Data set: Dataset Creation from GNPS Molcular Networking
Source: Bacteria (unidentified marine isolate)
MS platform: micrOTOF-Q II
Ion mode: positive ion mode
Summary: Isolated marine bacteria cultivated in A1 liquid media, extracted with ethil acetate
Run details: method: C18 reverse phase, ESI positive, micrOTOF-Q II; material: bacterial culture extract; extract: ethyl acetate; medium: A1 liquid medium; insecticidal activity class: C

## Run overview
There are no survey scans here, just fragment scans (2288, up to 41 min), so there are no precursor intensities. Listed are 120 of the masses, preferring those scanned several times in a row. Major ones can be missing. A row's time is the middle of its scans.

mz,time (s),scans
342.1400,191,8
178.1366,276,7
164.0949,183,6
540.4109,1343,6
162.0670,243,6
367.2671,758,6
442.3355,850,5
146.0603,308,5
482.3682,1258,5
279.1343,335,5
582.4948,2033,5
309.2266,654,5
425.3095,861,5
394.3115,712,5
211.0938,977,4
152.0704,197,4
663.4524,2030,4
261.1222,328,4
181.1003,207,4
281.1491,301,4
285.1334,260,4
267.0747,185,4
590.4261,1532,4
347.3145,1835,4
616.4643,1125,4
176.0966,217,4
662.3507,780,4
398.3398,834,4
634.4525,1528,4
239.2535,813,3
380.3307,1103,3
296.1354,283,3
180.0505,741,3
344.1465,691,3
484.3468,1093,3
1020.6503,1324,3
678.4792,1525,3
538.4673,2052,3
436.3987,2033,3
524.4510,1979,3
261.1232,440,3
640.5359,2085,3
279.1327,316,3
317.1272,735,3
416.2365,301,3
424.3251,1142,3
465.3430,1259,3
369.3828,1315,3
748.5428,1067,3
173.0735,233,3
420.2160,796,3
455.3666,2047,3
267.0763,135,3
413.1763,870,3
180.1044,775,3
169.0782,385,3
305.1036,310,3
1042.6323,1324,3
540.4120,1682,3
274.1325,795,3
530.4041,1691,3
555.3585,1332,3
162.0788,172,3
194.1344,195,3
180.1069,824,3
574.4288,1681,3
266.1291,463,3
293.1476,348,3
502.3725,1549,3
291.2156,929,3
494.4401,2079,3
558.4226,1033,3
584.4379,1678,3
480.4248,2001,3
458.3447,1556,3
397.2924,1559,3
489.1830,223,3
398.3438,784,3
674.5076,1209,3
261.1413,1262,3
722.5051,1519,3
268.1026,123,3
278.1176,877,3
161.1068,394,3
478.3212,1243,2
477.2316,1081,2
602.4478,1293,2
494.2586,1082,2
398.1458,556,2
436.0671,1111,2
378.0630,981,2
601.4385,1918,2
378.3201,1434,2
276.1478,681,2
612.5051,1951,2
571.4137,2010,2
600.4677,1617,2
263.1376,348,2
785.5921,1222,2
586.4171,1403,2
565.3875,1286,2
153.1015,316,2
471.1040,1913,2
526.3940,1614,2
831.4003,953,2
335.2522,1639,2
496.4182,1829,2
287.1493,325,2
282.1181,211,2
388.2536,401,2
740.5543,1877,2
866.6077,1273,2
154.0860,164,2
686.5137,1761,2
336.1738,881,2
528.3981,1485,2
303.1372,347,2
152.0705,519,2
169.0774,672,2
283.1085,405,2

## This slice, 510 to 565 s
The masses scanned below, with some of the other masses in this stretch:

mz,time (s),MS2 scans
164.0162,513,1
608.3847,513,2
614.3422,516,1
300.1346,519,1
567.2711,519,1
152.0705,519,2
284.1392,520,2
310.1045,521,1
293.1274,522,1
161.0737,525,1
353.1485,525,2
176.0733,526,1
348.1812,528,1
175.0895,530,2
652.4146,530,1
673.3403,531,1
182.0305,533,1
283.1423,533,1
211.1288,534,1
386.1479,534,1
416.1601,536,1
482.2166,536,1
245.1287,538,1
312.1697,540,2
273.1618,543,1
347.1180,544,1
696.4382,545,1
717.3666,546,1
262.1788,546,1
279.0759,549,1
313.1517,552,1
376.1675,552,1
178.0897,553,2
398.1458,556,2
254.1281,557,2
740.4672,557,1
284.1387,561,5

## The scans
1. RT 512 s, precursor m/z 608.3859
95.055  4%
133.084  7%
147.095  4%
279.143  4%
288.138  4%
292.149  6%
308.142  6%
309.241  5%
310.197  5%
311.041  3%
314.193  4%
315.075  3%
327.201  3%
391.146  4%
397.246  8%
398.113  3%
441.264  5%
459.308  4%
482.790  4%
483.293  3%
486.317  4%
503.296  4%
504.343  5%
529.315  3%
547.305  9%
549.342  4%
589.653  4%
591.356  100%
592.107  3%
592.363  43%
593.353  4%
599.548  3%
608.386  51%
[M+NH4]+ of C26H54O14, probably HO-PEG13-OH, OCCOCCOCCOCCOCCOCCOCCOCCOCCOCCOCCOCCOCCO. This scan alone may not settle the call. Estimated probability 0.70.
Possible structures for C26H54O14 [M+NH4]+ (probability):
HO-PEG13-OH, OCCOCCOCCOCCOCCOCCOCCOCCOCCOCCOCCOCCOCCO 0.70
other 0.30
Peaks:
133.084: C6H13O3+
309.241: C19H33O3+
591.356: C26H55O14+
608.386: C26H58NO14+ precursor

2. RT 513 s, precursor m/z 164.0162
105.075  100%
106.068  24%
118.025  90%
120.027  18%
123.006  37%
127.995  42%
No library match. Formula: undetermined. Precursor loses 2 H2O to 127.995, CO2 to 120.027.

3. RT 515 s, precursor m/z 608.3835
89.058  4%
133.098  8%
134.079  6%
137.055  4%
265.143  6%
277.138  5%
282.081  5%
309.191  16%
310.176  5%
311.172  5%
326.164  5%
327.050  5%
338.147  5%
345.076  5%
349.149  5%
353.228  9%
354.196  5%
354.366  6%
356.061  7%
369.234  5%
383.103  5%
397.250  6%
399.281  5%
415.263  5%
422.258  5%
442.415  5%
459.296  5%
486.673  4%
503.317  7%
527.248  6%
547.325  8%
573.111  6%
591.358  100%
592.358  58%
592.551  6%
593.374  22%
Ion formula probably C26H58NO14+. This scan alone may not settle the call. Estimated probability 0.74.
Peaks:
89.058: C4H9O2+
265.143: C15H21O4+
282.081: C9H16NO9+
309.191: C14H29O7+
459.296: C24H43O8+
547.325: C24H51O13+
591.358: C26H55O14+
592.358: C25H54NO14+

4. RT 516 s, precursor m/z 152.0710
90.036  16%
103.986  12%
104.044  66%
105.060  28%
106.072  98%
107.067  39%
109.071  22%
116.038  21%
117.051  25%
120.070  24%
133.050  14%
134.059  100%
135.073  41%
C8H10NO2+; most likely C8H9NO2 as [M+H]+. No structure assigned. Much of the strong signal is not assigned to this ion.

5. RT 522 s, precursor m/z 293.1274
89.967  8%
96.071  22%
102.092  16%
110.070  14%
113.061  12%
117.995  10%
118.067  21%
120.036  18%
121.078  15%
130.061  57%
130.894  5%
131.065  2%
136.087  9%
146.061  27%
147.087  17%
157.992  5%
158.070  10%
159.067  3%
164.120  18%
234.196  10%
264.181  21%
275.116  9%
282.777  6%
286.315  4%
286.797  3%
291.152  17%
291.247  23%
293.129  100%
Ion formula C18H17N2O2+; adduct and structure open. This scan alone may not settle the call. Much of the strong signal is not assigned to this ion.

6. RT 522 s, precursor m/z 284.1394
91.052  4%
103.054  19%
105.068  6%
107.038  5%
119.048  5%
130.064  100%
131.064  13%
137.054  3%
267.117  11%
Tentatively cyclo(L-Trp-L-Pro), O=C1NC(Cc2c[nH]c3ccccc23)C(=O)N2CCCC12 or a related isomer (C16H17N3O2, [M+H]+). Estimated probability 0.52.
Possible structures for C16H17N3O2 [M+H]+ (probability):
cyclo(L-Trp-L-Pro), O=C1NC(Cc2c[nH]c3ccccc23)C(=O)N2CCCC12 0.39
other 0.61
Peaks:
103.054: C8H7+
105.068: C8H9+
119.048: C8H7O+
130.064: C9H8N+

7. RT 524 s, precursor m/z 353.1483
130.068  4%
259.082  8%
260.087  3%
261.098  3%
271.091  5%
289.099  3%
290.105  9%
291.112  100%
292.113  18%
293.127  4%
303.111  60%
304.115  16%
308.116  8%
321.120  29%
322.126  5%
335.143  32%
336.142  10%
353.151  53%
C20H21N2O4+; most likely C20H20N2O4 as [M+H]+. No structure assigned. Estimated probability 0.95.
Peaks:
291.112: C18H15N2O2+
303.111: C19H15N2O2+
321.120: C19H17N2O3+

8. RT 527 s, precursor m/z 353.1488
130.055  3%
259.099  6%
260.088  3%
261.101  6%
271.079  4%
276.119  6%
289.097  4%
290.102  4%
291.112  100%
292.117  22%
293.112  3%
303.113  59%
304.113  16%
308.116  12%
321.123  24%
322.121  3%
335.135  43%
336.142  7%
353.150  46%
C20H21N2O4+; most likely C20H20N2O4 as [M+H]+. No structure assigned. Estimated probability 0.95.
Peaks:
261.101: C17H13N2O+
276.119: C15H18NO4+
291.112: C18H15N2O2+
303.113: C19H15N2O2+
321.123: C19H17N2O3+
335.135: C20H19N2O3+
353.150: C20H21N2O4+ precursor

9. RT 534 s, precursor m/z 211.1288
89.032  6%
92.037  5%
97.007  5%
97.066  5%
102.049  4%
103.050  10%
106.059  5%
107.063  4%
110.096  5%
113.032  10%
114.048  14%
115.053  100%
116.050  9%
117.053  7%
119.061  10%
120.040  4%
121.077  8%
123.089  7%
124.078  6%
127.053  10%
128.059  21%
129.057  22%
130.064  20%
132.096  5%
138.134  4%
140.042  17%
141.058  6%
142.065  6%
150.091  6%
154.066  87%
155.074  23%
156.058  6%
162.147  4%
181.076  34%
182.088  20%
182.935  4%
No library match. Formula: undetermined. Low-mass fragments fit 117.053 C5H9O3+.

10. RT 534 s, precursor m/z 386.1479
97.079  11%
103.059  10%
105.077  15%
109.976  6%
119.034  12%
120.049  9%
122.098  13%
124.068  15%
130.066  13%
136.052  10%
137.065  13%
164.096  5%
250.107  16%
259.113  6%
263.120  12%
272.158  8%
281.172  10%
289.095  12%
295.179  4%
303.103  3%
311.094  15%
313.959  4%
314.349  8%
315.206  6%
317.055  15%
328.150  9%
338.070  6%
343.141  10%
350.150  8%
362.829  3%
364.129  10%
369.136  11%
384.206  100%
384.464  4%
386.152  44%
Ion formula C18H20N5O5+; adduct and structure open. This scan alone may not settle the call.

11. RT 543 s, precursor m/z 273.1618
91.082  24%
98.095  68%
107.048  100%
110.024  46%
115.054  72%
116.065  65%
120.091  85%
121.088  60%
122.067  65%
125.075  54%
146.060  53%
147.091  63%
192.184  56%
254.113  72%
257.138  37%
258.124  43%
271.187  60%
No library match. Ranked ion formulas (unconfirmed): C16H21N2O2+ 0.17. Low-mass fragments fit 98.095 C6H12N+.

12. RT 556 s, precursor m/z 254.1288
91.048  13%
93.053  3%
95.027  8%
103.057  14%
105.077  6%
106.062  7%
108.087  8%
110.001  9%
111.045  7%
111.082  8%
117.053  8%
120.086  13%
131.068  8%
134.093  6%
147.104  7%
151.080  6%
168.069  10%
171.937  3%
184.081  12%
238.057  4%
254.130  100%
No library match. Formula: undetermined. Low-mass fragments fit 111.082 C7H11O+.

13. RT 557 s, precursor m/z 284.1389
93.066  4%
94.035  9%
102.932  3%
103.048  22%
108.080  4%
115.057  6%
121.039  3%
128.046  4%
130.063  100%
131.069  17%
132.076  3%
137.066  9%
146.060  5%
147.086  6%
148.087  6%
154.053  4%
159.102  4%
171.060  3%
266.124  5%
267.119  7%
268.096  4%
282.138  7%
C16H18N3O2+; most likely C16H17N3O2 as [M+H]+. No structure assigned. Estimated probability 0.98.
Peaks:
103.048: C3H7N2O2+
128.046: C4H6N3O2+
130.063: C9H8N+
146.060: C9H8NO+
148.087: C8H10N3+

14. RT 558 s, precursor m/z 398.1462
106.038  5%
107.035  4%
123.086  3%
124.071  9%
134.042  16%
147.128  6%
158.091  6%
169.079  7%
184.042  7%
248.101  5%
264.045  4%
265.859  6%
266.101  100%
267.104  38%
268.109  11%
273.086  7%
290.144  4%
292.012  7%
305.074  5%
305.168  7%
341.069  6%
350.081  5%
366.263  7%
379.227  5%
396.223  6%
Ion formula probably C16H24N5O5S+. This scan alone may not settle the call. Estimated probability 0.51.
Possible structures for C16H23N5O5S [M+H]+ (probability):
2-Methylthioribosyl-trans-zeatin, CSc1nc(NCC=C(C)CO)c2ncn(C3OC(CO)C(O)C3O)c2n1 0.07
CSc1nc(NC(O)C=C(C)C)c2ncn(C3OC(CO)C(O)C3O)c2n1 0.05
other 0.88
Peaks:
158.091: C6H12N3O2+
184.042: C8H10NO2S+
248.101: C12H14N3O3+
273.086: C14H13N2O4+

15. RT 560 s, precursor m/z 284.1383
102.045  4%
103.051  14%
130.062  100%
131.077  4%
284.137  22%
[M+H]+ of C16H17N3O2. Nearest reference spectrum cyclo(L-Trp-L-Pro), O=C1NC(Cc2c[nH]c3ccccc23)C(=O)N2CCCC12; the fit is partial, so an isomer is as likely. Compound class: Carboxylic acids and derivatives.
Peaks:
103.051: C3H7N2O2+
130.062: C4H8N3O2+
284.137: C16H18N3O2+ precursor

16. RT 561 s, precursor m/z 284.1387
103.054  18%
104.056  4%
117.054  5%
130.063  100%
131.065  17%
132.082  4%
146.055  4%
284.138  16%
Tentatively cyclo(L-Trp-L-Pro), O=C1NC(Cc2c[nH]c3ccccc23)C(=O)N2CCCC12 or a related isomer (C16H17N3O2, [M+H]+). Estimated probability 0.53.
Possible structures for C16H17N3O2 [M+H]+ (probability):
cyclo(L-Trp-L-Pro), O=C1NC(Cc2c[nH]c3ccccc23)C(=O)N2CCCC12 0.39
other 0.61
Peaks:
103.054: C8H7+
130.063: C9H8N+
284.138: C16H18N3O2+ precursor

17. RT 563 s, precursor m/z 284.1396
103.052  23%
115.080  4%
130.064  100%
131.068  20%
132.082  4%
Tentatively cyclo(L-Trp-L-Pro), O=C1NC(Cc2c[nH]c3ccccc23)C(=O)N2CCCC12 or a related isomer (C16H17N3O2, [M+H]+). Estimated probability 0.53.
Possible structures for C16H17N3O2 [M+H]+ (probability):
cyclo(L-Trp-L-Pro), O=C1NC(Cc2c[nH]c3ccccc23)C(=O)N2CCCC12 0.40
other 0.60
Peaks:
130.064: C9H8N+
132.082: C9H10N+

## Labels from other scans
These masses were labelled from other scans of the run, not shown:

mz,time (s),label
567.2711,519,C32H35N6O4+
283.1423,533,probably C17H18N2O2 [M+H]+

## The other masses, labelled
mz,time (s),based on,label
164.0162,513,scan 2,unknown
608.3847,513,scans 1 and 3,"likely HO-PEG13-OH, C26H54O14 [M+NH4]+, usually a lab contaminant"
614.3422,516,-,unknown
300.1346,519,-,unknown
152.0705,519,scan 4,probably C8H9NO2 [M+H]+ (the spectrum may be mixed)
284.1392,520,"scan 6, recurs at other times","tentatively cyclo(L-Trp-L-Pro) or an isomer, C16H17N3O2 [M+H]+ (perhaps background, or a peak's tail)"
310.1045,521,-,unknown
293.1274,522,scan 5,probably C18H17N2O2+ (the spectrum may be mixed)
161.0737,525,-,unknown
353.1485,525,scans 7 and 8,probably C20H20N2O4 [M+H]+
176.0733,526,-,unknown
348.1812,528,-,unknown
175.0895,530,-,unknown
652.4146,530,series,"probably an ethoxylated polymer, one of a series with steps of C2H4O"
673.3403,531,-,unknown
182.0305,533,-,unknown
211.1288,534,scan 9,unknown
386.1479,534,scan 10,probably C18H20N5O5+
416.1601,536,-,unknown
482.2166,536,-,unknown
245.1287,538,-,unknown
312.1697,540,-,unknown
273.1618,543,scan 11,unknown
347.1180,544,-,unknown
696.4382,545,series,"probably an ethoxylated polymer, one of a series with steps of C2H4O"
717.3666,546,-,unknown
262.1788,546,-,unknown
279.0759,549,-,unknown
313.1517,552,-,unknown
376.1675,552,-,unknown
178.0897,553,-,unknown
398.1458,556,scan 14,tentatively C16H24N5O5S+
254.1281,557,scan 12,unknown
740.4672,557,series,"probably an ethoxylated polymer, one of a series with steps of C2H4O"
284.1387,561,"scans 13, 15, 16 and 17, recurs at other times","tentatively cyclo(L-Trp-L-Pro) or an isomer, C16H17N3O2 [M+H]+ (perhaps background, or a peak's tail)"